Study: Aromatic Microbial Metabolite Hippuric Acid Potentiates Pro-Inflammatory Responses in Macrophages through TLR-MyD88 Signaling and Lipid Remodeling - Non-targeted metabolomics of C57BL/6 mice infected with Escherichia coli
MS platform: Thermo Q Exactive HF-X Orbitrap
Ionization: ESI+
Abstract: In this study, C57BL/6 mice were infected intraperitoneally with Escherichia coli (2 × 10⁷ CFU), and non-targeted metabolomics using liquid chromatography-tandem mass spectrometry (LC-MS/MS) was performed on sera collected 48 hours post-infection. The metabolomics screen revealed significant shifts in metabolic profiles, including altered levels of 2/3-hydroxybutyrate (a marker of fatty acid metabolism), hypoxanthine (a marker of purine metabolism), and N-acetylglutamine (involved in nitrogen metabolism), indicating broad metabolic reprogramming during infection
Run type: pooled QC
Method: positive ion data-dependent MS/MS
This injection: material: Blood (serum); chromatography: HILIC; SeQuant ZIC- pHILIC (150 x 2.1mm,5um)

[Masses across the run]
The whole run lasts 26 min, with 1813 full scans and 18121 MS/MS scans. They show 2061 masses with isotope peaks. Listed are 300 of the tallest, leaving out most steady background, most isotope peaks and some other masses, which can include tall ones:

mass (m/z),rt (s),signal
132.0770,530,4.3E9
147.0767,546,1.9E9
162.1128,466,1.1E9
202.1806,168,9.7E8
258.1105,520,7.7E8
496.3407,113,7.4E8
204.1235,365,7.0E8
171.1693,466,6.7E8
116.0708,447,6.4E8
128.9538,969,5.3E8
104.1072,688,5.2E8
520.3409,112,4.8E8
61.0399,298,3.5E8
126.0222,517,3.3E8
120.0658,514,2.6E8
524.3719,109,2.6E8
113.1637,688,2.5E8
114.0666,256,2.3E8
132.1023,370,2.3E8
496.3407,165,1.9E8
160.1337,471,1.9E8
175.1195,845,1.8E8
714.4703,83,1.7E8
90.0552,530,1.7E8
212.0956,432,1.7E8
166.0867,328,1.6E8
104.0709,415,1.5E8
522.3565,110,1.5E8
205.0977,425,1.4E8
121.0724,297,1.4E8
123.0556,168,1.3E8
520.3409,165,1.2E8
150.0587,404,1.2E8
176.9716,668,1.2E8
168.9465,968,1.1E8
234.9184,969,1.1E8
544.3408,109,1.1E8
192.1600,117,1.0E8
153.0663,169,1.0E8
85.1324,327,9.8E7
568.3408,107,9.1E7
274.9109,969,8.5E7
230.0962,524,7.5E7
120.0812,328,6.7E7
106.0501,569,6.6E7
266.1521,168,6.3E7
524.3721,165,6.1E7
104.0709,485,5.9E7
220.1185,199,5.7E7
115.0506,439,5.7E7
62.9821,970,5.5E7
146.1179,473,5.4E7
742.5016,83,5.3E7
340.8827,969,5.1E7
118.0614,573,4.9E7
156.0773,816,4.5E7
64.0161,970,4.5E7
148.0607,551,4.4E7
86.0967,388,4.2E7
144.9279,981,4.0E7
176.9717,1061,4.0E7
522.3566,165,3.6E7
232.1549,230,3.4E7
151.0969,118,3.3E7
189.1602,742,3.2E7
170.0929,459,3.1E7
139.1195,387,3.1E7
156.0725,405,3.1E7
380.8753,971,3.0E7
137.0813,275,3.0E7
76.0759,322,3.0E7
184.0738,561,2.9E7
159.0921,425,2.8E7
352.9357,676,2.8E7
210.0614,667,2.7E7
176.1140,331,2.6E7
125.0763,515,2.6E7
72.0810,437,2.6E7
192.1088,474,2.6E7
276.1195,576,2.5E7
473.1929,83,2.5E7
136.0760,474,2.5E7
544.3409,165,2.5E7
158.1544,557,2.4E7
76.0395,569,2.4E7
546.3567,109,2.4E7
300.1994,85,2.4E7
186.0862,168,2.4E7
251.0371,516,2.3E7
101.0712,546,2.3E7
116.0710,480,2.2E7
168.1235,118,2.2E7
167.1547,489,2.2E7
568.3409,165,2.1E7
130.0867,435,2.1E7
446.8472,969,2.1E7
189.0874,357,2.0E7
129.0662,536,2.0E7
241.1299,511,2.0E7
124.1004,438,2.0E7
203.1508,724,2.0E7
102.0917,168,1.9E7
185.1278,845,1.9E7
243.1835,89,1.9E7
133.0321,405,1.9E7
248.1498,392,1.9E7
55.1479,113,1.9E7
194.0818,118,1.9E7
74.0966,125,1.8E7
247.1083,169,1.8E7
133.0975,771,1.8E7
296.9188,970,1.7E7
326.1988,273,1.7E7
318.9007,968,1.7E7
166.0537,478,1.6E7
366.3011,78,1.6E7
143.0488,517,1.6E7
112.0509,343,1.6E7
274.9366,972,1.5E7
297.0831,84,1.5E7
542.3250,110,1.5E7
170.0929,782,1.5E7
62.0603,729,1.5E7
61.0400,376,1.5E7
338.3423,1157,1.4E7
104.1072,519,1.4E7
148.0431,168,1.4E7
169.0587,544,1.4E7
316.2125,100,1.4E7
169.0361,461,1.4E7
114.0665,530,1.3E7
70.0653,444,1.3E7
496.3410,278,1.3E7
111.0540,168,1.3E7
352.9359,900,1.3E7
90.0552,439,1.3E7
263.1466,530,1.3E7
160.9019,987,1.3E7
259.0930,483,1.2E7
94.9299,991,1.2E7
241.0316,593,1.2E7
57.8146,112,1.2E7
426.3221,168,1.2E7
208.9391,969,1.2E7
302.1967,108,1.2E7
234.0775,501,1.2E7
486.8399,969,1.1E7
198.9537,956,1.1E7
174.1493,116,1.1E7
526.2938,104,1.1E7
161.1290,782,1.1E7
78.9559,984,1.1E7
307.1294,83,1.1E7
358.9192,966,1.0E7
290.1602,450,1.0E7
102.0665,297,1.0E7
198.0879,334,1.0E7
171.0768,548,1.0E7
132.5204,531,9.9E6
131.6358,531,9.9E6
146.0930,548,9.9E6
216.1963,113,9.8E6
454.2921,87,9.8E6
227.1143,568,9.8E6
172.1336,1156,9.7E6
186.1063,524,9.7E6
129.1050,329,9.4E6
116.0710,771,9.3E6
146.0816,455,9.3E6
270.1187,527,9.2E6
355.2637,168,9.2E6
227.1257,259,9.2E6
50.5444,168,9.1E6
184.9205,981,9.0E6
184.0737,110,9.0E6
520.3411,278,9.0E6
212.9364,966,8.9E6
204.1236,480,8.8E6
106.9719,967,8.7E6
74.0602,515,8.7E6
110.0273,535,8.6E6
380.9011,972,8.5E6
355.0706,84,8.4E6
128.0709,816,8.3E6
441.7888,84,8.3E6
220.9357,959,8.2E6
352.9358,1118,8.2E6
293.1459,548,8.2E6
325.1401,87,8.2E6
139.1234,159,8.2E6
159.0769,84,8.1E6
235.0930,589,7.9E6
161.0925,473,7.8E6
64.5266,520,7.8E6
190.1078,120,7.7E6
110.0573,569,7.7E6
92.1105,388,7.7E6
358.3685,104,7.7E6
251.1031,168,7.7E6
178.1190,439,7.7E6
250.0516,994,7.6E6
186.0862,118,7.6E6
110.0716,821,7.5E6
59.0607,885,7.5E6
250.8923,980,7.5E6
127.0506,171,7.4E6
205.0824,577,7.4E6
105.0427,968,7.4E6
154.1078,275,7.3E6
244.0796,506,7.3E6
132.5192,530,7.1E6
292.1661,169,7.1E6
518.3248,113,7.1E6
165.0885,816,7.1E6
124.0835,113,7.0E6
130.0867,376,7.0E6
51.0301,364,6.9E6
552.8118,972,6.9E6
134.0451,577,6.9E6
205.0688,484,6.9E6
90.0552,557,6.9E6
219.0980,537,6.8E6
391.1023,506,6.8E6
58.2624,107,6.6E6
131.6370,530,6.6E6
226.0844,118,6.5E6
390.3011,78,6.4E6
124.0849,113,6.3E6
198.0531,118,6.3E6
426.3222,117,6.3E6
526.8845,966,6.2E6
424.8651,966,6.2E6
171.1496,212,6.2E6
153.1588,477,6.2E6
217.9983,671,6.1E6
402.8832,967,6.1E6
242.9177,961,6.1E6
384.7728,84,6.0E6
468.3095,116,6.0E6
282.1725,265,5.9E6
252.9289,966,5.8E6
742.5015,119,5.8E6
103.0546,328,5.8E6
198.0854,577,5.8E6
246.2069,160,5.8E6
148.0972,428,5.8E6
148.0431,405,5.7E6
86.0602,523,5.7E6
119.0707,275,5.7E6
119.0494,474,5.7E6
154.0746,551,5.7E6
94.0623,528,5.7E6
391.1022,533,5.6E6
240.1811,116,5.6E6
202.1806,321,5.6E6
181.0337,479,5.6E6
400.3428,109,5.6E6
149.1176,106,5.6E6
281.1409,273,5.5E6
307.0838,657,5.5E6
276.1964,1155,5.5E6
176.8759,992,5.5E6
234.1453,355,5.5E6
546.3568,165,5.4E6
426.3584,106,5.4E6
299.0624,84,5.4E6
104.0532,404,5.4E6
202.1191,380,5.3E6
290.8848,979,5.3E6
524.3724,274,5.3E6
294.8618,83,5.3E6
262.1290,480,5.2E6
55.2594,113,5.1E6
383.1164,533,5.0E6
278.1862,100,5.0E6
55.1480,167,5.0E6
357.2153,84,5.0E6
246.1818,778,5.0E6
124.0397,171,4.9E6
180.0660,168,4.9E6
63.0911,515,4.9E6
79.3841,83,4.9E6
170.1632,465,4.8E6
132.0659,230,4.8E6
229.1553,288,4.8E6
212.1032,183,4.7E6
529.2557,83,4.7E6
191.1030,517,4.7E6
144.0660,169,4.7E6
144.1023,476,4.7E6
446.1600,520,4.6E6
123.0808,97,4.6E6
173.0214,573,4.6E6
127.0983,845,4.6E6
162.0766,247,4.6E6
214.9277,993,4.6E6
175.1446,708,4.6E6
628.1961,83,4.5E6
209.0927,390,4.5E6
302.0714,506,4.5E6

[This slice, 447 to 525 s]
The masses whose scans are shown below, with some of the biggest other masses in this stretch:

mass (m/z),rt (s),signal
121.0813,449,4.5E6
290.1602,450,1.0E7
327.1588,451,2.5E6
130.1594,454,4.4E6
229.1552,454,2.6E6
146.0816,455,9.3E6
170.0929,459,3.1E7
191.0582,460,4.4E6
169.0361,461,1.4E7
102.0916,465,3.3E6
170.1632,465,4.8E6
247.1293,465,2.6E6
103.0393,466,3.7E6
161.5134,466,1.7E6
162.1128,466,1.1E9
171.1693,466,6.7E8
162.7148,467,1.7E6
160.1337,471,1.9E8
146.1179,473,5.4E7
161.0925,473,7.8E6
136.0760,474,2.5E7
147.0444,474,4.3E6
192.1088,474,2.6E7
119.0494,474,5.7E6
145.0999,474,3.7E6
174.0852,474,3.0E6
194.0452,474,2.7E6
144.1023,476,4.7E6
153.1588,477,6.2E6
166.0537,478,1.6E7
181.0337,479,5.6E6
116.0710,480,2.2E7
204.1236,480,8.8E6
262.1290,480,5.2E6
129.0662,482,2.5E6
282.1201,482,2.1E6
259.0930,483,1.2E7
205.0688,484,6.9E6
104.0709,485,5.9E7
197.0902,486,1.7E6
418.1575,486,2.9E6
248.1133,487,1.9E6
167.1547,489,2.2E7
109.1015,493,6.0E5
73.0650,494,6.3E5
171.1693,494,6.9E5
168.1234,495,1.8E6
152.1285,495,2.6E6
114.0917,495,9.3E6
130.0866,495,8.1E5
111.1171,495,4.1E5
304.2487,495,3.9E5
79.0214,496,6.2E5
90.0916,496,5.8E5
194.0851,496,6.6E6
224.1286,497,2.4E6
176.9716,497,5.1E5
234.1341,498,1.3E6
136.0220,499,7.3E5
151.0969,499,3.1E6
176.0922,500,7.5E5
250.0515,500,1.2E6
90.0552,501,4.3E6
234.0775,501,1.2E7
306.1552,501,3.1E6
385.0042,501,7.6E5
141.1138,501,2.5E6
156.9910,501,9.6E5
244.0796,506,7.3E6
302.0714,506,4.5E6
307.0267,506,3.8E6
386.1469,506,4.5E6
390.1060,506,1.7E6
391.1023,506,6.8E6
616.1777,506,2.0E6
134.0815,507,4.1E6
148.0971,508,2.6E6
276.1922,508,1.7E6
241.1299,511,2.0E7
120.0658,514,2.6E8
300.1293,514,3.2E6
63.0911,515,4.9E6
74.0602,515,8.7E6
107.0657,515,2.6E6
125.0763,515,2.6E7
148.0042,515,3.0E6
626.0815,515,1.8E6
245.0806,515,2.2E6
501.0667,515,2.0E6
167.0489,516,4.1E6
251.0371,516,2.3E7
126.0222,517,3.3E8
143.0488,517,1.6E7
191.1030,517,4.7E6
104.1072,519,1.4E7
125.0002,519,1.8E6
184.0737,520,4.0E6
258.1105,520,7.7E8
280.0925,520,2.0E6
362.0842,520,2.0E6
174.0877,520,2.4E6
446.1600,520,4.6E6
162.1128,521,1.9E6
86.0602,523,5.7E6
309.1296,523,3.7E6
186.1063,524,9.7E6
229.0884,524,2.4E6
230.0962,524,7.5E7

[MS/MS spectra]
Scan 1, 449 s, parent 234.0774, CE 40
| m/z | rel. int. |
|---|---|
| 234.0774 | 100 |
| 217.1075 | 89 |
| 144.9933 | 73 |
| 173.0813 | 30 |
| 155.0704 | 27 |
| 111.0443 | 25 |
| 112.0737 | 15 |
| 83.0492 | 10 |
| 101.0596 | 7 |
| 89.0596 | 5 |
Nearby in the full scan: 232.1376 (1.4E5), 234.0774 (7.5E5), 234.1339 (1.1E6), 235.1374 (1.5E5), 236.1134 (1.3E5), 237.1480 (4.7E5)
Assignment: C7H17NNaO4S+; most likely C7H17NO4S as [M+Na]+. No structure assigned. The spectrum may be mixed.

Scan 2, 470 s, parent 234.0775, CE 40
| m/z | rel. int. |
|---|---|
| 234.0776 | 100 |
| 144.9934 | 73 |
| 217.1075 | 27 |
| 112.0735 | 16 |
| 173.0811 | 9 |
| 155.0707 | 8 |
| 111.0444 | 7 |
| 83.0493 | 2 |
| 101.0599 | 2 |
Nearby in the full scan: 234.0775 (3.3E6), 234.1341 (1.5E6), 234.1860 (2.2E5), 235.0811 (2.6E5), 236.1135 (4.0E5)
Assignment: C7H17NNaO4S+; most likely C7H17NO4S as [M+Na]+. No structure assigned.
Chance of each structure for C7H17NO4S [M+Na]+:
  0.35 C[N+](C)(CCO)CCCS(=O)(=O)[O-]
  0.65 something else
Peak assignments:
  111.0444 C6H7O2+
  112.0735 C4H11NNaO+ loss of C3H6O3S
  144.9934 C3H6NaO3S+ loss of C4H11NO
  234.0776 C7H17NNaO4S+ precursor

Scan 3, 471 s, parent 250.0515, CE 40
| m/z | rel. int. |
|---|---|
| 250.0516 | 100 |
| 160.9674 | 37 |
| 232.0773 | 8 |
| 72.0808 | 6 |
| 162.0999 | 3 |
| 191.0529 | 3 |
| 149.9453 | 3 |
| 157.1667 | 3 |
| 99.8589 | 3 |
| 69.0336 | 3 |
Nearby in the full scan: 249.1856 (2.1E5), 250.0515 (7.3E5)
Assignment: Composition C7H17KNO4S+; not identified further. This ion alone may not settle the call.
Peak assignments:
  69.0336 C4H5O+
  72.0808 C4H10N+ loss of C3H7KO4S
  160.9674 C3H6KO3S+ loss of C4H11NO
  250.0516 C7H17KNO4S+ precursor

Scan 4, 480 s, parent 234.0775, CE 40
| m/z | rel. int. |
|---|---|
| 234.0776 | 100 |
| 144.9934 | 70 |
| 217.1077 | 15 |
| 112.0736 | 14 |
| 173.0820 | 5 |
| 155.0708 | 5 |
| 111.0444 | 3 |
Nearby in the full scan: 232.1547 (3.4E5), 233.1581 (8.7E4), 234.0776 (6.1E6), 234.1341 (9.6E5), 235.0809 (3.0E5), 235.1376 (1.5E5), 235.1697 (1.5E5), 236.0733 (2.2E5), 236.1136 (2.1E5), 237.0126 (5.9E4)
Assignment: C7H17NNaO4S+; most likely C7H17NO4S as [M+Na]+. No structure assigned. Class: Organic sulfonic acids and derivatives.
Chance of each structure for C7H17NO4S [M+Na]+:
  0.35 C[N+](C)(CCO)CCCS(=O)(=O)[O-]
  0.65 something else
Peak assignments:
  111.0444 C6H7O2+
  112.0736 C4H11NNaO+ loss of C3H6O3S
  144.9934 C3H6NaO3S+ loss of C4H11NO
  234.0776 C7H17NNaO4S+ precursor

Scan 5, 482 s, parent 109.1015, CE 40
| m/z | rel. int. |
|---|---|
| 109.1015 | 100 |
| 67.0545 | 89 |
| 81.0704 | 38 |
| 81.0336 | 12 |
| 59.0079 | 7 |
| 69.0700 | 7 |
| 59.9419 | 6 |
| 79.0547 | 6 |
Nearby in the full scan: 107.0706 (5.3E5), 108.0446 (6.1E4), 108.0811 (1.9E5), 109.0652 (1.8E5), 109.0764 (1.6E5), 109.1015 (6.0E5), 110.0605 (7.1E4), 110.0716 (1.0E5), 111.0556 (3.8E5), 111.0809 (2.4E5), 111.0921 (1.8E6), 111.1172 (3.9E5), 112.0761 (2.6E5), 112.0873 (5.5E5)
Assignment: Composition C8H13+; not identified further.
Peak assignments:
  67.0545 C5H7+ loss of C3H6
  69.0700 C5H9+ loss of C3H4
  79.0547 C6H7+ loss of C2H6
  81.0704 C6H9+ loss of C2H4
  109.1015 C8H13+ precursor

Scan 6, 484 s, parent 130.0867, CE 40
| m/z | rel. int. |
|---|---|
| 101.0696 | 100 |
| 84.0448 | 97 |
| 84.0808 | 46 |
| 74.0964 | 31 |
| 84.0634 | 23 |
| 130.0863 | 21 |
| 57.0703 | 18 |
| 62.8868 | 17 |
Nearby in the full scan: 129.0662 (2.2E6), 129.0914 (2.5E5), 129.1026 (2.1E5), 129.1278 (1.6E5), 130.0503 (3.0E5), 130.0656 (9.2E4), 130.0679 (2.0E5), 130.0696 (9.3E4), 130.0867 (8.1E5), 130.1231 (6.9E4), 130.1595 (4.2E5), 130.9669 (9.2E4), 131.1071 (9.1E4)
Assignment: C6H12NO2+; most likely C6H11NO2 as [M+H]+. No structure assigned. The spectrum may be mixed.
Peak assignments:
  57.0703 C4H9+ loss of C2H3NO2
  74.0964 C4H12N+ loss of C2O2
  84.0448 C4H6NO+ loss of C2H6O
  84.0808 C5H10N+ loss of CH2O2
  130.0863 C6H12NO2+ precursor

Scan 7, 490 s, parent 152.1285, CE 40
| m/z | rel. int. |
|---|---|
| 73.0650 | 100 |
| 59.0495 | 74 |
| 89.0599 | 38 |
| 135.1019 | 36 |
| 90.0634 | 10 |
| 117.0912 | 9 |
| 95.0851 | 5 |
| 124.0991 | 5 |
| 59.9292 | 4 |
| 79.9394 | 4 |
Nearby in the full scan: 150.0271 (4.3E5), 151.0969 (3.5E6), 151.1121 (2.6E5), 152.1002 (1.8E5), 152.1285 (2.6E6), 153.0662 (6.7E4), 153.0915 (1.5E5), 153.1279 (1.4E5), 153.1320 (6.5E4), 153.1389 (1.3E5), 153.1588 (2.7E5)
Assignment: [M+NH4]+ of C6H14O3; a weak lead is 2-(2-Ethoxyethoxy)ethanol, CCOCCOCCO or something close to it.
Chance of each structure for C6H14O3 [M+NH4]+:
  0.47 2-(2-Ethoxyethoxy)ethanol, CCOCCOCCO
  0.53 something else
Peak assignments:
  59.0495 C3H7O+
  73.0650 C4H9O+
  89.0599 C4H9O2+
  117.0912 C6H13O2+ loss of H2O + NH3
  135.1019 C6H15O3+ loss of NH3

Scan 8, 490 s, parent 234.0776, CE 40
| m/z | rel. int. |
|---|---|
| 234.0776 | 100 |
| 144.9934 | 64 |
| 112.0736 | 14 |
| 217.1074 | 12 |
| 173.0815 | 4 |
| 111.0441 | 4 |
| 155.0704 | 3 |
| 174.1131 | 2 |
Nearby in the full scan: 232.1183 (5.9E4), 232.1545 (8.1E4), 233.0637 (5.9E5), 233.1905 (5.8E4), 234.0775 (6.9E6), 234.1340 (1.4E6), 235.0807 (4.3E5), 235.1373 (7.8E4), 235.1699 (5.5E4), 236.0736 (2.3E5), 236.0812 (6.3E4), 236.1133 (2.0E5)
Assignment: C7H17NNaO4S+; most likely C7H17NO4S as [M+Na]+. No structure assigned.
Chance of each structure for C7H17NO4S [M+Na]+:
  0.35 C[N+](C)(CCO)CCCS(=O)(=O)[O-]
  0.65 something else
Peak assignments:
  111.0441 C6H7O2+
  112.0736 C4H11NNaO+ loss of C3H6O3S
  144.9934 C3H6NaO3S+ loss of C4H11NO
  234.0776 C7H17NNaO4S+ precursor

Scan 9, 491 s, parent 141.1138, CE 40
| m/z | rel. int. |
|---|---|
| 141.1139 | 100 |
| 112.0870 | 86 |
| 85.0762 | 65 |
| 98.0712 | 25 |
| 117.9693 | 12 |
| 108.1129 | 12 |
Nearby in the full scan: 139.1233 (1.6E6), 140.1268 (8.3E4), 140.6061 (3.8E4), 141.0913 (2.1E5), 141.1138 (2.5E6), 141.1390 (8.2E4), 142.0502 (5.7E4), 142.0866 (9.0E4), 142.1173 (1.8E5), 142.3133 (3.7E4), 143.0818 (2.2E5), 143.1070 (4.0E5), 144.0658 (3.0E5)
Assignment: Tentatively Methenamine, C1N2CN3CN1CN(C2)C3 (C6H12N4, [M+H]+).
Chance of each structure for C6H12N4 [M+H]+:
  0.69 Methenamine, C1N2CN3CN1CN(C2)C3
  0.07 1,3,5,7-tetrazatricyclo[5.1.1.13,5]decane, C1N2CN1CN1CN(C1)C2
  0.03 2-imidazolidin-2-ylideneimidazolidine, C1CNC(=C2NCCN2)N1
  0.21 something else
Peak assignments:
  85.0762 C4H9N2+ loss of C2H4N2
  98.0712 C4H8N3+ loss of C2H5N
  112.0870 C5H10N3+ loss of CH3N
  141.1139 C6H13N4+ precursor

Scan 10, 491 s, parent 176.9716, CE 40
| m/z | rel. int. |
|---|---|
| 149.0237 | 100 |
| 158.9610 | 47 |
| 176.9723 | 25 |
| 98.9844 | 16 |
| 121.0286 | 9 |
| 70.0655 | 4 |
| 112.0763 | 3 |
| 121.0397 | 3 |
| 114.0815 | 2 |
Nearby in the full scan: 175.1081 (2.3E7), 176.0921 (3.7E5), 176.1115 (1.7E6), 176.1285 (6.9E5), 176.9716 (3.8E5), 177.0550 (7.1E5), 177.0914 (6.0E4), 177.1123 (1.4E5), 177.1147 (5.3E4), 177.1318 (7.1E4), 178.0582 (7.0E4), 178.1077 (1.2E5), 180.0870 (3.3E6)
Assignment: Tentative composition CH7O6P2+. This spectrum alone may not be enough to confirm it. Some main peaks are unassigned, so the spectrum may be mixed. The spectrum may be mixed.

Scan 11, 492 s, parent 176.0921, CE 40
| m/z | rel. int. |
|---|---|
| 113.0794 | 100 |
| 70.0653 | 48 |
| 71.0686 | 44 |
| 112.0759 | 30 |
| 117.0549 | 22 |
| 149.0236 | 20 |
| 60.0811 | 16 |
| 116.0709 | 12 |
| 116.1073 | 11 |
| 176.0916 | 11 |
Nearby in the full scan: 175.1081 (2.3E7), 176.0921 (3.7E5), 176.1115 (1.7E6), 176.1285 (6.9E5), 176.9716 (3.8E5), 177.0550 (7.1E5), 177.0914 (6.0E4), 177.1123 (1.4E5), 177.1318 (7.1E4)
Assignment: C7H14NO4+; most likely C7H13NO4 as [M+H]+. No structure assigned. The spectrum may be mixed.

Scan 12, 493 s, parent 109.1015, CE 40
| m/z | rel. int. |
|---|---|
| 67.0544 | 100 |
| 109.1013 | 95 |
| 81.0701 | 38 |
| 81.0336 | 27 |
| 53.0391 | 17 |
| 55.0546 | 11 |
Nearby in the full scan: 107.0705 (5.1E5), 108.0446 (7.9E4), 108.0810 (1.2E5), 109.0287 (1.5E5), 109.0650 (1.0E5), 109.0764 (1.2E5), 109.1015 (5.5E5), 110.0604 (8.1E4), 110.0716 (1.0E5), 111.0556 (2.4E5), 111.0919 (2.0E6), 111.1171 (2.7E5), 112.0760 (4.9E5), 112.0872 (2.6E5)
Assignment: Composition C8H13+; not identified further.
Peak assignments:
  53.0391 C4H5+ loss of C4H8
  55.0546 C4H7+ loss of C4H6
  67.0544 C5H7+ loss of C3H6
  81.0701 C6H9+ loss of C2H4
  109.1013 C8H13+ precursor

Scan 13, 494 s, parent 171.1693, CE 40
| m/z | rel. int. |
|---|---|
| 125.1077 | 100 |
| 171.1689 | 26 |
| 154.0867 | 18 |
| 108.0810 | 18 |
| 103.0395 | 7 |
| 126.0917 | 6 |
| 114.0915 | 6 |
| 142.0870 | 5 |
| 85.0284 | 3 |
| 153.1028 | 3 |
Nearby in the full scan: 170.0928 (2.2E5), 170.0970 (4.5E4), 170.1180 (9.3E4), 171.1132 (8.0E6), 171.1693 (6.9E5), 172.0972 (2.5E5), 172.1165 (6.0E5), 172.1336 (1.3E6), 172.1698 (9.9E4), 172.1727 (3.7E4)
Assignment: No confident match or formula. The spectrum may be mixed.

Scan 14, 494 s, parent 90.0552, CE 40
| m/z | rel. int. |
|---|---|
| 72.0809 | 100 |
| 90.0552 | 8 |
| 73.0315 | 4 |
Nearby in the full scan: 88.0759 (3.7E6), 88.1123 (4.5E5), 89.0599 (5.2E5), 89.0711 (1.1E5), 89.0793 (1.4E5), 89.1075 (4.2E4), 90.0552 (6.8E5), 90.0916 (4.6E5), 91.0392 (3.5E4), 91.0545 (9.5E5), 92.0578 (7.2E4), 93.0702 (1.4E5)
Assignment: Composition C3H8NO2+; not identified further. This scan alone may not settle the call. Some main peaks are unassigned, so the spectrum may be mixed.

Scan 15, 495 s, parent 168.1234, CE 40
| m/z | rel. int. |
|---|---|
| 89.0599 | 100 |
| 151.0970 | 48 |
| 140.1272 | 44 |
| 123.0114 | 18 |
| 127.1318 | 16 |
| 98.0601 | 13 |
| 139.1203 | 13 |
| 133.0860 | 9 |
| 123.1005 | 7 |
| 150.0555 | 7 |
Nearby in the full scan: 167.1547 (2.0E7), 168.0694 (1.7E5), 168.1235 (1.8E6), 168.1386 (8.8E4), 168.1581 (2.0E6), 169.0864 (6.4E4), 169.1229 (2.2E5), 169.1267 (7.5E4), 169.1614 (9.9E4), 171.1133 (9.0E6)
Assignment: Composition C6H18NO4+; not identified further.
Chance of each structure for C6H14O4 [M+NH4]+:
  0.36 Triethylene glycol, OCCOCCOCCO
  0.64 something else
Peak assignments:
  89.0599 C4H9O2+
  133.0860 C6H13O3+ loss of H2O + NH3
  151.0970 C6H15O4+ loss of NH3

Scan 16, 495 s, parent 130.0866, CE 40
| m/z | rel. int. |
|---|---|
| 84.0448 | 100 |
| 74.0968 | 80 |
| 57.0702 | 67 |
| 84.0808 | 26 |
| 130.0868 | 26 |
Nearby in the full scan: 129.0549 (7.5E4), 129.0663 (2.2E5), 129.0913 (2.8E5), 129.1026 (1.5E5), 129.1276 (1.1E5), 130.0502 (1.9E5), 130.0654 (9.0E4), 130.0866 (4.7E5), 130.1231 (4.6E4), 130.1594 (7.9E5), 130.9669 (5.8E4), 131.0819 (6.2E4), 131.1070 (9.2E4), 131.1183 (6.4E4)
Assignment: C6H12NO2+; most likely C6H11NO2 as [M+H]+. No structure assigned.
Chance of each structure for C6H11NO2 [M+H]+:
  0.20 Pipecolic acid, O=C(O)C1CCCCN1
  0.04 cycloleucine, NC1(C(=O)O)CCCC1
  0.04 2-imino-3-methylpentanoic acid, CCC(C)C(=N)C(=O)O
  0.03 N-(2-methylpropyl)-2-oxoacetamide, CC(C)CNC(=O)C=O
  0.69 something else
Peak assignments:
  57.0702 C4H9+ loss of C2H3NO2
  74.0968 C4H12N+ loss of C2O2
  84.0448 C4H6NO+ loss of C2H6O
  84.0808 C5H10N+ loss of CH2O2
  130.0868 C6H12NO2+ precursor

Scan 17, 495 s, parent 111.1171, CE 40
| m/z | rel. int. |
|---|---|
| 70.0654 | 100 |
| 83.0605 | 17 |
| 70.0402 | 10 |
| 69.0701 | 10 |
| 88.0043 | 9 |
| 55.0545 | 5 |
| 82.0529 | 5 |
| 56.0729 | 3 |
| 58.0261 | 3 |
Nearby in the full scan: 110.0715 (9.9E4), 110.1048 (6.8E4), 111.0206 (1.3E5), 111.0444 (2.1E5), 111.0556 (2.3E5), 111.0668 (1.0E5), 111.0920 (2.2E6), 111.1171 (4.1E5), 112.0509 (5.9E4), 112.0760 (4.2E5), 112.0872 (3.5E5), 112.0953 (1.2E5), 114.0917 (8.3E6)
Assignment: Small ions: 69.0701 C5H9+, 55.0545 C4H7+. The spectrum may be mixed.

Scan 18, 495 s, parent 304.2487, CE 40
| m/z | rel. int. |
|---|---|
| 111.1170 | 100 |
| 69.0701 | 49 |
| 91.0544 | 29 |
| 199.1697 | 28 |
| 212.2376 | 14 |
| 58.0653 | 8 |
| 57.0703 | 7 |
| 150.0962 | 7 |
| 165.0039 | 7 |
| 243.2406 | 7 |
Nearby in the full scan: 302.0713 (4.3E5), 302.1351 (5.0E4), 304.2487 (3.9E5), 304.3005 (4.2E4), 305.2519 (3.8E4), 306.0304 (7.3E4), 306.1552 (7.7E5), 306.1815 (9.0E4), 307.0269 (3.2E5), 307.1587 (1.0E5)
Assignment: Composition C16H34NO4+; not identified further.
Peak assignments:
  57.0703 C4H9+
  69.0701 C5H9+
  91.0544 C7H7+
  111.1170 C8H15+ loss of C8H19NO4
  199.1697 C12H23O2+ loss of C4H11NO2
  212.2376 C14H30N+ loss of C2H4O4

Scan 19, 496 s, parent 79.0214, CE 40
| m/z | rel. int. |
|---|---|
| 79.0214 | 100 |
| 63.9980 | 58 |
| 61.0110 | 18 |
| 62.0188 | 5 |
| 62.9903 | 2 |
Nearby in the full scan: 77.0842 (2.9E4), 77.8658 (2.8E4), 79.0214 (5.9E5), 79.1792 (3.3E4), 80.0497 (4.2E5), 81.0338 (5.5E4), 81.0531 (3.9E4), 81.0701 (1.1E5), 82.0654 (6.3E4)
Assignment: Likely Dimethyl sulfoxide, C[S+](C)[O-] or a close isomer (C2H6OS, [M+H]+).
Chance of each structure for C2H6OS [M+H]+:
  0.45 Dimethyl sulfoxide, C[S+](C)[O-]
  0.55 something else
Peak assignments:
  61.0110 C2H5S+ loss of H2O
  62.9903 CH3OS+ loss of CH4
  79.0214 C2H7OS+ precursor

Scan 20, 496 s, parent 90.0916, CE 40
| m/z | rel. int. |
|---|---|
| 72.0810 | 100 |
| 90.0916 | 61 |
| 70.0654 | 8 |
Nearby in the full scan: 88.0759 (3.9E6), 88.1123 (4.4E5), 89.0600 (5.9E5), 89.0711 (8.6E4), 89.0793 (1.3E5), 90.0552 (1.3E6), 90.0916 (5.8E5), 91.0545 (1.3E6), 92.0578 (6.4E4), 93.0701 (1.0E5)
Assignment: Composition C4H12NO+; not identified further. Class: Organonitrogen compounds. Possibly formed in the source.
Peak assignments:
  72.0810 C4H10N+ loss of H2O
  90.0916 C4H12NO+ precursor

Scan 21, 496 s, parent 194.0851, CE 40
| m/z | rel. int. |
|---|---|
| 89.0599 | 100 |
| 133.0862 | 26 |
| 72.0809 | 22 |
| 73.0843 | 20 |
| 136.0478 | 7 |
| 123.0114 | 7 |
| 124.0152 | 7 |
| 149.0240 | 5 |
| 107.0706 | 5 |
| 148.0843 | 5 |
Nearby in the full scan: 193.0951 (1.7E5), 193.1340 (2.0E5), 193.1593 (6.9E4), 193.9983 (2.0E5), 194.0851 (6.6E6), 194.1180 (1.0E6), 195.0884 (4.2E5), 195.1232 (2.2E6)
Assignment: Composition C7H16NO3S+; not identified further.
Peak assignments:
  72.0809 C4H10N+ loss of C3H6O3S
  89.0599 C4H9O2+ loss of C3H7NOS
  107.0706 C4H11O3+ loss of C3H5NS
  123.0114 C3H7O3S+ loss of C4H9N
  133.0862 C6H13O3+ loss of CH3NS

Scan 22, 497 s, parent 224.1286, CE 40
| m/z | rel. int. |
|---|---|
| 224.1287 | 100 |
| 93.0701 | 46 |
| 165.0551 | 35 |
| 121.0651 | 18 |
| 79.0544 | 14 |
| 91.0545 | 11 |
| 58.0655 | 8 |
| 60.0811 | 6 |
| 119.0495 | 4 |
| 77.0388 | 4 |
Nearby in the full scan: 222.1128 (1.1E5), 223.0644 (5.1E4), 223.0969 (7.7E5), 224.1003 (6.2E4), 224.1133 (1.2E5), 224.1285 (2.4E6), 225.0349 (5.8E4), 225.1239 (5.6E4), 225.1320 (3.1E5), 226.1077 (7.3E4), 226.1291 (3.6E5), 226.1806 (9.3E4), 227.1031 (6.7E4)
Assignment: Composition C12H18NO3+; not identified further.
Chance of each structure for C12H18NO3 [M]+:
  0.10 tyrosine betaine, C[N+](C)(C)C(Cc1ccc(O)cc1)C(=O)O
  0.05 C[N+](C)(C)CC(OC(=O)O)c1ccccc1 (in silico)
  0.85 something else
Peak assignments:
  58.0655 C3H8N+ loss of C9H10O3
  60.0811 C3H10N+ loss of C9H8O3
  77.0388 C6H5+ loss of C6H13NO3
  79.0544 C6H7+ loss of C6H11NO3
  91.0545 C7H7+ loss of C5H11NO3
  93.0701 C7H9+ loss of C5H9NO3
  119.0495 C8H7O+ loss of C4H11NO2
  121.0651 C8H9O+ loss of C4H9NO2
  165.0551 C9H9O3+ loss of C3H9N
  224.1287 C12H18NO3+ precursor

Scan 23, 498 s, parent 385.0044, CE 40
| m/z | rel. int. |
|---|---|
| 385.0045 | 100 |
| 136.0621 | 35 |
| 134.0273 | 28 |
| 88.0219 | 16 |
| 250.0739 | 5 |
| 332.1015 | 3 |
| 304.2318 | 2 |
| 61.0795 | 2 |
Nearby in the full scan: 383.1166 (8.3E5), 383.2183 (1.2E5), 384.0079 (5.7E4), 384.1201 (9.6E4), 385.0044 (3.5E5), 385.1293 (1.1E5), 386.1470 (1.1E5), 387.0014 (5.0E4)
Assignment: Small ions: 136.0621 C5H6N5+. Commonly read as 136.0621 (protonated adenine), though other structures fit. Candidate ion formulas, none certain: C13H11Cl2N6O2S+, score 0.13.

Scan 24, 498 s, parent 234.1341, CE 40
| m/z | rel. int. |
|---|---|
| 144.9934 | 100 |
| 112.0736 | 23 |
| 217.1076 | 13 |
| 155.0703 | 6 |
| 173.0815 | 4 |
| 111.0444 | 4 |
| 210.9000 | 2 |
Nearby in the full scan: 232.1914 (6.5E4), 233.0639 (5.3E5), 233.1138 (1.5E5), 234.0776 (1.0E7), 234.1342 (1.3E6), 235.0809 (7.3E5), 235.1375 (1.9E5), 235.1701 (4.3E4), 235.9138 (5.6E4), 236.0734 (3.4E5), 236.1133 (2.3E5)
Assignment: Tentative composition C10H20NO5+. This spectrum alone may not be enough to confirm it. The spectrum may be mixed.

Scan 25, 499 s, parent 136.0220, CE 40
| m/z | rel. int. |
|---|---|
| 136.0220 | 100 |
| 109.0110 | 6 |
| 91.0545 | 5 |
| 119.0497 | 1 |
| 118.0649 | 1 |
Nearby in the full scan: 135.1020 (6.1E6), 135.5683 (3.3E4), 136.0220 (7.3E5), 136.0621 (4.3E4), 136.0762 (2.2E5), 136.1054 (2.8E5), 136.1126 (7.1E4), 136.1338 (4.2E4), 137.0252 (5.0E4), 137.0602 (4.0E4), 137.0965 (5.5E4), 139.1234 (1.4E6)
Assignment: Composition C7H6NS+; not identified further.

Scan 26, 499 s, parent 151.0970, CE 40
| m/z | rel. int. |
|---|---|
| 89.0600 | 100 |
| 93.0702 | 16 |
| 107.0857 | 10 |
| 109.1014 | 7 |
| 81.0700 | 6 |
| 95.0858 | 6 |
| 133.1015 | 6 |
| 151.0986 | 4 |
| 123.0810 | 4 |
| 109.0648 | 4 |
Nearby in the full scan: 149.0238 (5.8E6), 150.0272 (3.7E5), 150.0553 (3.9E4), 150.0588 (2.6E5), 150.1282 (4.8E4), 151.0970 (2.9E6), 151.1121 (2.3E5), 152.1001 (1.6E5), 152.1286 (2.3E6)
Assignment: C6H15O4+; most likely C6H14O4 as [M+H]+. No structure assigned.
Chance of each structure for C6H14O4 [M+H]+:
  0.52 Triethylene glycol, OCCOCCOCCO
  0.48 something else
Peak assignments:
  89.0600 C4H9O2+ loss of C2H6O2
  151.0986 C6H15O4+ precursor

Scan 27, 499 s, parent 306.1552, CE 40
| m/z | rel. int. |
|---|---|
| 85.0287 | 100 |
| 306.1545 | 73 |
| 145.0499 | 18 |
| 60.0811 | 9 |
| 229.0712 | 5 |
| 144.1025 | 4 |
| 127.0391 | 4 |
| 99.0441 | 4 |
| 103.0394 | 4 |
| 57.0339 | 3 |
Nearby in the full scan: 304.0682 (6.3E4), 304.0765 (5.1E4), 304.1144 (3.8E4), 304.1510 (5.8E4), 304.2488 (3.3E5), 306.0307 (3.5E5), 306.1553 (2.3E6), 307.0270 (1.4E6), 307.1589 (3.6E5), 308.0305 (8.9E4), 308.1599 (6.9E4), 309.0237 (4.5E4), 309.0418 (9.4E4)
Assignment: Composition C13H24NO7+; not identified further.
Peak assignments:
  60.0811 C3H10N+
  85.0287 C4H5O2+
  127.0391 C6H7O3+ loss of C7H17NO4
  144.1025 C7H14NO2+ loss of C6H10O5
  145.0499 C6H9O4+ loss of C7H15NO3
  229.0712 C10H13O6+
  306.1545 C13H24NO7+ precursor

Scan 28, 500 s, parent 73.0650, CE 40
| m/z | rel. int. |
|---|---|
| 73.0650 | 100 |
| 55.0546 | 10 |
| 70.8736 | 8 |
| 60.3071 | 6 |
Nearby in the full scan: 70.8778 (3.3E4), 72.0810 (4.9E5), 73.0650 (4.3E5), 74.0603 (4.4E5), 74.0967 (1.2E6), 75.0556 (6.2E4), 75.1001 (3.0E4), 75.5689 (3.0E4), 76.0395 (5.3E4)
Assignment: Composition C4H9O+; not identified further. This scan alone may not settle the call.

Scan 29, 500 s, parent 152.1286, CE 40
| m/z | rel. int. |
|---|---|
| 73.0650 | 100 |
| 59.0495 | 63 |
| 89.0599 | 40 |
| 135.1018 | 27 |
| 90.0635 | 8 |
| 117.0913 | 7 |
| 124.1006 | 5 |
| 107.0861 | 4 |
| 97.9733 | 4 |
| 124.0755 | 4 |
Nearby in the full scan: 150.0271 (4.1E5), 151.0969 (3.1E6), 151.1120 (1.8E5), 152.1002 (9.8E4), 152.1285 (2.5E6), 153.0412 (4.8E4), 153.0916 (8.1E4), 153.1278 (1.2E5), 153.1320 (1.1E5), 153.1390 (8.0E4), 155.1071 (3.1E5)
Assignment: [M+NH4]+ of C6H14O3; a weak lead is 2-(2-Ethoxyethoxy)ethanol, CCOCCOCCO or something close to it.
Chance of each structure for C6H14O3 [M+NH4]+:
  0.47 2-(2-Ethoxyethoxy)ethanol, CCOCCOCCO
  0.53 something else
Peak assignments:
  59.0495 C3H7O+
  73.0650 C4H9O+
  89.0599 C4H9O2+
  117.0913 C6H13O2+ loss of H2O + NH3
  135.1018 C6H15O3+ loss of NH3

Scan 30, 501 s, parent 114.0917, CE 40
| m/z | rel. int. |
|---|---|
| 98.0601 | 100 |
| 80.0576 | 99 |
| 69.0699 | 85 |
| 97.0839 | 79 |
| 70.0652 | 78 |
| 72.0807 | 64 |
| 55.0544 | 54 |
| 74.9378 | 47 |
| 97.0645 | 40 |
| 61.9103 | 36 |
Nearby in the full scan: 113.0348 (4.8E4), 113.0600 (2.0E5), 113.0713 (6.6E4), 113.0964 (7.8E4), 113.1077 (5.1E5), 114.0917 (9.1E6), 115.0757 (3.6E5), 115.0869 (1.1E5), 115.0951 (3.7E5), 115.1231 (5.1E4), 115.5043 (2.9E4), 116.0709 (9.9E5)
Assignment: C6H12NO+; most likely C6H11NO as [M+H]+. No structure assigned.
Chance of each structure:
  0.18 Caprolactam, OC1=NCCCCC1 as [M+H]+
  0.07 beta-Homovaline, CC(C)C(N)CC(=O)O as [M+H-H2O]+
  0.75 something else
Peak assignments:
  55.0544 C4H7+ loss of C2H5NO
  69.0699 C5H9+ loss of CH3NO
  70.0652 C4H8N+ loss of C2H4O
  72.0807 C4H10N+ loss of C2H2O
  97.0645 C6H9O+ loss of NH3
  98.0601 C5H8NO+ loss of CH4

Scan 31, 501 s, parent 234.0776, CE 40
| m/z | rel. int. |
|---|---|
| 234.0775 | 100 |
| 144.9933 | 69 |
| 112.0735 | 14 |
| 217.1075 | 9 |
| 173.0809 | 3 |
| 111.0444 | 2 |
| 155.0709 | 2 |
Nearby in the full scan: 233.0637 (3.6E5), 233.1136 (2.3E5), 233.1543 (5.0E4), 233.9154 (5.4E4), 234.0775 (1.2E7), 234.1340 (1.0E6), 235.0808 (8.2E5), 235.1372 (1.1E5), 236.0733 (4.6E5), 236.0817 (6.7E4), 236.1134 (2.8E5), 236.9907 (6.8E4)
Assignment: C7H17NNaO4S+; most likely C7H17NO4S as [M+Na]+. No structure assigned. Class: Organic sulfonic acids and derivatives.
Chance of each structure for C7H17NO4S [M+Na]+:
  0.35 C[N+](C)(CCO)CCCS(=O)(=O)[O-]
  0.65 something else
Peak assignments:
  112.0735 C4H11NNaO+ loss of C3H6O3S
  144.9933 C3H6NaO3S+ loss of C4H11NO
  234.0775 C7H17NNaO4S+ precursor

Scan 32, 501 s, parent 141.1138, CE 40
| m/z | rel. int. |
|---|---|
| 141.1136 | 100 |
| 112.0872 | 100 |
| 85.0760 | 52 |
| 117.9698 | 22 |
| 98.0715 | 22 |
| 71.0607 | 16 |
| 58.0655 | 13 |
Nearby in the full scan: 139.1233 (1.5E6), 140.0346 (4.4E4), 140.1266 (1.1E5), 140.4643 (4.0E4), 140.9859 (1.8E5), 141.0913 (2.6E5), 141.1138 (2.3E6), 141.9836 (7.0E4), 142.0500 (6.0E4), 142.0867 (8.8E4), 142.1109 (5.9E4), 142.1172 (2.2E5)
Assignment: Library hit: Methenamine; C6H12N4; [M+H]+; C1N2CN3CN1CN(C2)C3.
Peak assignments:
  58.0655 C3H8N+ loss of C3H5N3
  71.0607 C3H7N2+ loss of C3H6N2
  85.0760 C4H9N2+ loss of C2H4N2
  98.0715 C4H8N3+ loss of C2H5N
  112.0872 C5H10N3+ loss of CH3N
  141.1136 C6H13N4+ precursor

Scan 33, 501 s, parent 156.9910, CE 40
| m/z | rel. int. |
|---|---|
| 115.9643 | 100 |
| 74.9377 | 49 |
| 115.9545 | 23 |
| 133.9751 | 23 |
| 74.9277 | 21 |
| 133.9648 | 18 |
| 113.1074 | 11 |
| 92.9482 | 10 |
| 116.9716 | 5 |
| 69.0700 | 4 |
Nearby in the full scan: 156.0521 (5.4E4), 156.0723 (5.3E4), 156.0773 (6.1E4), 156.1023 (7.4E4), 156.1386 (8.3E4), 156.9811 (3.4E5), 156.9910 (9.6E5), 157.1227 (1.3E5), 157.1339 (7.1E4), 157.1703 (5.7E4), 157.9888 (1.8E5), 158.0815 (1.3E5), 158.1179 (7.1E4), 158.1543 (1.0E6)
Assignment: Likely inorganic or metal-containing ion.

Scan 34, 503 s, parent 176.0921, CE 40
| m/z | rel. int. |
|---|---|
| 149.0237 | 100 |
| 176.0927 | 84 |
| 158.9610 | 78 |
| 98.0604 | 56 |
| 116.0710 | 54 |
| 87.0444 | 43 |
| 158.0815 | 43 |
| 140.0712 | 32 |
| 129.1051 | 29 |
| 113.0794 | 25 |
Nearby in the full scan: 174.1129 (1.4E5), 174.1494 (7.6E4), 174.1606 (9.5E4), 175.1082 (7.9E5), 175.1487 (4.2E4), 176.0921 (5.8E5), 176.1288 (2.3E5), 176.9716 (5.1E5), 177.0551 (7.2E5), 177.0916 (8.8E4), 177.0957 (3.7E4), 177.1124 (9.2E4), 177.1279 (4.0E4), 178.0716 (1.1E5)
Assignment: Composition C7H14NO4+; not identified further.
Chance of each structure for C7H13NO4 [M+H]+:
  0.34 Spermidic acid, O=C(O)CCCNCCC(=O)O
  0.04 O=C(O)CC(O)C1NCCC1O
  0.62 something else
Peak assignments:
  87.0444 C4H7O2+ loss of C3H7NO2
  98.0604 C5H8NO+ loss of C2H6O3
  116.0710 C5H10NO2+ loss of C2H4O2
  140.0712 C7H10NO2+ loss of 2 H2O
  158.0815 C7H12NO3+ loss of H2O
  176.0927 C7H14NO4+ precursor

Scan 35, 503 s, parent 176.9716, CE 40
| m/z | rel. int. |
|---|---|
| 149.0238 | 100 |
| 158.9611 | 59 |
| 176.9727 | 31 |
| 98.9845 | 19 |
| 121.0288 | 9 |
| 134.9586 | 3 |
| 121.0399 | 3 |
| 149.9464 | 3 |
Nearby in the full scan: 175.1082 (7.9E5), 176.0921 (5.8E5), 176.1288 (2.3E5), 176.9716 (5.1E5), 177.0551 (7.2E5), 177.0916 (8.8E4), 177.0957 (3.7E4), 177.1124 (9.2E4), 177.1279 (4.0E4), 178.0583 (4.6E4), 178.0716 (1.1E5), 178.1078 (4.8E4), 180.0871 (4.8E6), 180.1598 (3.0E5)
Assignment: Tentative composition CH7O6P2+. This spectrum alone may not be enough to confirm it. The spectrum may be mixed.

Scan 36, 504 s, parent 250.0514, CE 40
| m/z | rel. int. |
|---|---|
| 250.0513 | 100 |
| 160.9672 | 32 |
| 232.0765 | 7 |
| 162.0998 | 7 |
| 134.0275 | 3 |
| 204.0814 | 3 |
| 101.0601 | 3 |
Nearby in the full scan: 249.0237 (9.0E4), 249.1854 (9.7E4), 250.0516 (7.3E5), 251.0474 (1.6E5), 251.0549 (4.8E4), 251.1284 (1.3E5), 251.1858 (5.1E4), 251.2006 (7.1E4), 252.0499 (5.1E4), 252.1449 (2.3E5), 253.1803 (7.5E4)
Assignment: Tentatively C[N+](C)(CCO)CCCS(=O)(=O)[O-] (C7H17NO4S, [M+K]+). This ion alone may not settle the call.
Peak assignments:
  101.0601 C5H9O2+
  134.0275 C4H8NO2S+
  160.9672 C3H6KO3S+ loss of C4H11NO
  250.0513 C7H17KNO4S+ precursor

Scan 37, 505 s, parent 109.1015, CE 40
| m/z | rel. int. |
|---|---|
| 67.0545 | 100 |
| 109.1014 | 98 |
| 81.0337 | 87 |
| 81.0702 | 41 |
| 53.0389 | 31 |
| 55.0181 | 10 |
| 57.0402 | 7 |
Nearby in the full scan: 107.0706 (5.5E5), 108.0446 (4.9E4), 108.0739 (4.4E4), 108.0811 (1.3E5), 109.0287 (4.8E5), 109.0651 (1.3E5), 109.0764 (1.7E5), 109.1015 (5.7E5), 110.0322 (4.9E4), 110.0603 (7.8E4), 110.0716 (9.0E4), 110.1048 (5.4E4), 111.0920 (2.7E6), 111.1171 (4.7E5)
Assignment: Composition C8H13+; not identified further.
Peak assignments:
  53.0389 C4H5+ loss of C4H8
  67.0545 C5H7+ loss of C3H6
  81.0702 C6H9+ loss of C2H4
  109.1014 C8H13+ precursor

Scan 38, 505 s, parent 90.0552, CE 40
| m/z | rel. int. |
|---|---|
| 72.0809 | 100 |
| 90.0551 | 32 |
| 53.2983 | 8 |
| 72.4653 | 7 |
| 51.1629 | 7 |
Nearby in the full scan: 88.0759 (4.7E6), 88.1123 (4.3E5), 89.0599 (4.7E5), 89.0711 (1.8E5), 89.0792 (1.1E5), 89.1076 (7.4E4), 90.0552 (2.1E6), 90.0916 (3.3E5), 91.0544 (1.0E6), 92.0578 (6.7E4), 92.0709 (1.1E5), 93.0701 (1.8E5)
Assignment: Composition C3H8NO2+; not identified further. This scan alone may not settle the call. Some main peaks are unassigned, so the spectrum may be mixed.

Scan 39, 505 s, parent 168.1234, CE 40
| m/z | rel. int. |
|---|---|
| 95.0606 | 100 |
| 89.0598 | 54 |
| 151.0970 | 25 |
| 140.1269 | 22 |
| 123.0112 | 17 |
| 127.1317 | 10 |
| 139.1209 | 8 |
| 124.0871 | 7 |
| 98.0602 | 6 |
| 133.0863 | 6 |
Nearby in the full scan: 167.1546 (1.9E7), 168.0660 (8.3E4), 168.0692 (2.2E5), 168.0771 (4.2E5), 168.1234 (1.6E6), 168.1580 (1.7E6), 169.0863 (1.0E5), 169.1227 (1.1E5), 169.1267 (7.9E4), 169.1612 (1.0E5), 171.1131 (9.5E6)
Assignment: Composition C6H18NO4+; not identified further. The spectrum may be mixed.

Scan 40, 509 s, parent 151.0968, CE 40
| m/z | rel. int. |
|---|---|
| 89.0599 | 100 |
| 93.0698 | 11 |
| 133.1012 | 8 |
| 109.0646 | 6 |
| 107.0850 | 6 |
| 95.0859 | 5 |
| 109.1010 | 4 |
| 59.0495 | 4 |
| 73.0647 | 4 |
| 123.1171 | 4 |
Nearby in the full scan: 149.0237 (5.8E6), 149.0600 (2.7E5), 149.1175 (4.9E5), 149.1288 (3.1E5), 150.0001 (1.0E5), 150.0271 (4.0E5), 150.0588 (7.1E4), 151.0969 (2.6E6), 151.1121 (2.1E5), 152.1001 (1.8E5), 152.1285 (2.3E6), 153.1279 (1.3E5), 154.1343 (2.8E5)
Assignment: C6H15O4+; most likely C6H14O4 as [M+H]+. No structure assigned.
Chance of each structure for C6H14O4 [M+H]+:
  0.52 Triethylene glycol, OCCOCCOCCO
  0.48 something else
Peak assignments:
  59.0495 C3H7O+ loss of C3H8O3
  73.0647 C4H9O+ loss of C2H6O3
  89.0599 C4H9O2+ loss of C2H6O2

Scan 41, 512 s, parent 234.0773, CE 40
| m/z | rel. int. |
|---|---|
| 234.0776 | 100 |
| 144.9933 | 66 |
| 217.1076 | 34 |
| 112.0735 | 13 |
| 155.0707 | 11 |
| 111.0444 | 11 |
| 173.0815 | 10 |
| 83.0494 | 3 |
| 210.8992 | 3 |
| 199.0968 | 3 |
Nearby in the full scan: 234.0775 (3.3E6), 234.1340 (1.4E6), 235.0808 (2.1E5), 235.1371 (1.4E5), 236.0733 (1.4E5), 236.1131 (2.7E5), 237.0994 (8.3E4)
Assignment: C7H17NNaO4S+; most likely C7H17NO4S as [M+Na]+. No structure assigned.
Chance of each structure for C7H17NO4S [M+Na]+:
  0.35 C[N+](C)(CCO)CCCS(=O)(=O)[O-]
  0.65 something else
Peak assignments:
  83.0494 C5H7O+
  111.0444 C6H7O2+
  112.0735 C4H11NNaO+ loss of C3H6O3S
  144.9933 C3H6NaO3S+ loss of C4H11NO
  234.0776 C7H17NNaO4S+ precursor

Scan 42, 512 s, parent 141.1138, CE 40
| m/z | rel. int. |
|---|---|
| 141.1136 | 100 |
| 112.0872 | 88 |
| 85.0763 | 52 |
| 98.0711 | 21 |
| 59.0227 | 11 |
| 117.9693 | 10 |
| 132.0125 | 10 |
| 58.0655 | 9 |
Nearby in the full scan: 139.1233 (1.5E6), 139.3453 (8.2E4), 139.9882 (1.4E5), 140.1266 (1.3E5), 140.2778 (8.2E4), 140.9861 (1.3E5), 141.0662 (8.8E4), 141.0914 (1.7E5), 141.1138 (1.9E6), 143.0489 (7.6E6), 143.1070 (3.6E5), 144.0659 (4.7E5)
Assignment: Likely Methenamine, C1N2CN3CN1CN(C2)C3 or a close isomer (C6H12N4, [M+H]+).
Chance of each structure for C6H12N4 [M+H]+:
  0.44 Methenamine, C1N2CN3CN1CN(C2)C3
  0.56 something else
Peak assignments:
  58.0655 C3H8N+ loss of C3H5N3
  85.0763 C4H9N2+ loss of C2H4N2
  98.0711 C4H8N3+ loss of C2H5N
  112.0872 C5H10N3+ loss of CH3N
  141.1136 C6H13N4+ precursor

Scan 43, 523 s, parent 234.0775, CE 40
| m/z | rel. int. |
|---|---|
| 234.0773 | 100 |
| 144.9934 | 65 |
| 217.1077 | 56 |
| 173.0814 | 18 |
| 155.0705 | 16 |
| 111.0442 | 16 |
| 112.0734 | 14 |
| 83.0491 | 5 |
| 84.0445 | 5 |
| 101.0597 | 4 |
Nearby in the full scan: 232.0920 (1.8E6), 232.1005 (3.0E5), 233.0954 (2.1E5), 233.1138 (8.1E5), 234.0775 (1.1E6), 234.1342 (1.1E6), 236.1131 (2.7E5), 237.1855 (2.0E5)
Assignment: C7H17NNaO4S+; most likely C7H17NO4S as [M+Na]+. No structure assigned.
Chance of each structure for C7H17NO4S [M+Na]+:
  0.34 C[N+](C)(CCO)CCCS(=O)(=O)[O-]
  0.66 something else
Peak assignments:
  83.0491 C5H7O+
  84.0445 C4H6NO+
  101.0597 C5H9O2+
  111.0442 C6H7O2+
  112.0734 C4H11NNaO+ loss of C3H6O3S
  144.9934 C3H6NaO3S+ loss of C4H11NO
  234.0773 C7H17NNaO4S+ precursor

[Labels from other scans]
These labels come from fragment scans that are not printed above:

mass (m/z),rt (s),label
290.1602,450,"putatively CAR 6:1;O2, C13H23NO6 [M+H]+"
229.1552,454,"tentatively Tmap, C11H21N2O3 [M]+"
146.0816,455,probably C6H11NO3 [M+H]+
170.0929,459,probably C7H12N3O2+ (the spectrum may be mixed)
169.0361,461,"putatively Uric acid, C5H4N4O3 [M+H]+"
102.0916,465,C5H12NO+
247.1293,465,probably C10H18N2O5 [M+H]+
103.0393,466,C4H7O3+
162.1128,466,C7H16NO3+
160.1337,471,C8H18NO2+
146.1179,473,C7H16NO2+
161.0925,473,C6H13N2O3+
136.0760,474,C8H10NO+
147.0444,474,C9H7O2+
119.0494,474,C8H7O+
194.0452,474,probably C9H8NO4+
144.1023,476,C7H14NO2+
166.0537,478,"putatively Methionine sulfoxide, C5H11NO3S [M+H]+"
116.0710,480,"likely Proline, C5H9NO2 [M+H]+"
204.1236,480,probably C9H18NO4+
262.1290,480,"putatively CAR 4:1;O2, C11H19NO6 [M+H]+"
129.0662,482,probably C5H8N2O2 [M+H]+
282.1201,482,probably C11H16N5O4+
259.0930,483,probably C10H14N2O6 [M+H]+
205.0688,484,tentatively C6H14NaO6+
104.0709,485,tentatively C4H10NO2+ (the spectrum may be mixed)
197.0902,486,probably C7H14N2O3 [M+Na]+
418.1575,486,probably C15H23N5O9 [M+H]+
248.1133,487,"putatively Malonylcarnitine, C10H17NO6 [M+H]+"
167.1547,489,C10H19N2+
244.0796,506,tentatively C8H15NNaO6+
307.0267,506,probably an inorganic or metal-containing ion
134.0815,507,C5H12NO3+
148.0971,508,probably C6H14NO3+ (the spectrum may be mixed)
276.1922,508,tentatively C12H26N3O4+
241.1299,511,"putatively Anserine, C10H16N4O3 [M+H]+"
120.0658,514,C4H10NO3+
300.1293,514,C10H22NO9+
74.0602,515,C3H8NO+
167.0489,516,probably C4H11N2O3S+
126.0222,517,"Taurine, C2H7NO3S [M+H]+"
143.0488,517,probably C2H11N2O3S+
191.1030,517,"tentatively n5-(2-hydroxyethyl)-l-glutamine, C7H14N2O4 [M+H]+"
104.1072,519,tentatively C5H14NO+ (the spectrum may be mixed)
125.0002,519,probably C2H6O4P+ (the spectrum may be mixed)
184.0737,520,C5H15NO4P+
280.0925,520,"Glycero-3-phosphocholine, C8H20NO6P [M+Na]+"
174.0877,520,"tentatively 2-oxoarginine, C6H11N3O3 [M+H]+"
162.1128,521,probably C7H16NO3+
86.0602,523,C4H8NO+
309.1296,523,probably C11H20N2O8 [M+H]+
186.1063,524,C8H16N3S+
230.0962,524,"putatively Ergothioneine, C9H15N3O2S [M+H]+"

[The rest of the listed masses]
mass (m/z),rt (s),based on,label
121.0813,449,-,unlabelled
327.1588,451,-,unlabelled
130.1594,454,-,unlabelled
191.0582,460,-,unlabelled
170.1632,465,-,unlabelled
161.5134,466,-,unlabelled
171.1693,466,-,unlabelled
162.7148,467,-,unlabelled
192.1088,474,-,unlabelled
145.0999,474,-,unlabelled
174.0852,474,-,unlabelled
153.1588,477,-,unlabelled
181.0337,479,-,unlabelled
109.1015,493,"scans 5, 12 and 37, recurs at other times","C8H13+ (perhaps background, or a peak's tail)"
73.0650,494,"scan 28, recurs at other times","probably C4H9O+ (perhaps background, or a peak's tail)"
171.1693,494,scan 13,unlabelled
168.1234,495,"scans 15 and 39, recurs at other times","C6H18NO4+ (perhaps background, or a peak's tail)"
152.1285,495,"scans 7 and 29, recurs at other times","tentatively 2-(2-Ethoxyethoxy)ethanol or an isomer, C6H14O3 [M+NH4]+, usually a lab contaminant (perhaps background, or a peak's tail)"
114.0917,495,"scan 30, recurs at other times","probably C6H11NO [M+H]+ (perhaps background, or a peak's tail)"
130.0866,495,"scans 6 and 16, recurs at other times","probably C6H11NO2 [M+H]+ (the spectrum may be mixed) (perhaps background, or a peak's tail)"
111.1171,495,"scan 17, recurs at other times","unlabelled (perhaps background, or a peak's tail)"
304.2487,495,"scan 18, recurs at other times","C16H34NO4+ (perhaps background, or a peak's tail)"
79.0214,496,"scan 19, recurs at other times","likely Dimethyl sulfoxide or an isomer, C2H6OS [M+H]+, usually a lab contaminant (perhaps background, or a peak's tail)"
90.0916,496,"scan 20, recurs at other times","C4H12NO+ (perhaps background, or a peak's tail)"
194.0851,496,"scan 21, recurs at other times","C7H16NO3S+ (perhaps background, or a peak's tail)"
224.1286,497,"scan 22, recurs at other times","C12H18NO3+ (perhaps background, or a peak's tail)"
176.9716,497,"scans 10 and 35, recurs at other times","tentatively CH7O6P2+ (the spectrum may be mixed) (perhaps background, or a peak's tail)"
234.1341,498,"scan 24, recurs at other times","tentatively C10H20NO5+ (the spectrum may be mixed) (perhaps background, or a peak's tail)"
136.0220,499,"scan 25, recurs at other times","probably C7H6NS+ (perhaps background, or a peak's tail)"
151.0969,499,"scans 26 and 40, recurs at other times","probably C6H14O4 [M+H]+ (perhaps background, or a peak's tail)"
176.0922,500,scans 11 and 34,probably C7H13NO4 [M+H]+ (the spectrum may be mixed)
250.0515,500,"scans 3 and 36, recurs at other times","tentatively C[N+](C)(CCO)CCCS(=O)(=O)[O-], C7H17NO4S [M+K]+, usually a lab contaminant (perhaps background, or a peak's tail)"
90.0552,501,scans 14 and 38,probably C3H8NO2+ (the spectrum may be mixed)
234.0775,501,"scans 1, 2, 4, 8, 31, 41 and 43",probably C7H17NO4S [M+Na]+ (the spectrum may be mixed)
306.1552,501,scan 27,C13H24NO7+
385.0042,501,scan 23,unlabelled
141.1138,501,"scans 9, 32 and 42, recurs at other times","putatively Methenamine, C6H12N4 [M+H]+, usually a lab contaminant (perhaps background, or a peak's tail)"
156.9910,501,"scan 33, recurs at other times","probably an inorganic or metal-containing ion (perhaps background, or a peak's tail)"
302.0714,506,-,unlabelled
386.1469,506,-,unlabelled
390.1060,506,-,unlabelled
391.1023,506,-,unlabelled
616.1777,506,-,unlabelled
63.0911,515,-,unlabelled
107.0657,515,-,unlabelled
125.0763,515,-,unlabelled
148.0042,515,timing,probably [M+Na]+ of the molecule that gives 126.0222 (Taurine)
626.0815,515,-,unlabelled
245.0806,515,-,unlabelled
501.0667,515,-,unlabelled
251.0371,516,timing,probably [2M+H]+ of the molecule that gives 126.0222 (Taurine)
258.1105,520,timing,probably [M+H]+ of the molecule that gives 280.0925 (Glycero-3-phosphocholine)
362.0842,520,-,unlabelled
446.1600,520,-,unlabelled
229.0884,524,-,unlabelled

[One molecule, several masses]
- At 517 s, 3 masses probably come from one molecule, Taurine (C2H7NO3S): 126.0222 [M+H]+, 148.0042 [M+Na]+ and 251.0371 [2M+H]+.
- At 520 s, 2 masses probably come from one molecule, Glycero-3-phosphocholine (C8H20NO6P): 280.0925 [M+Na]+ and 258.1105 [M+H]+.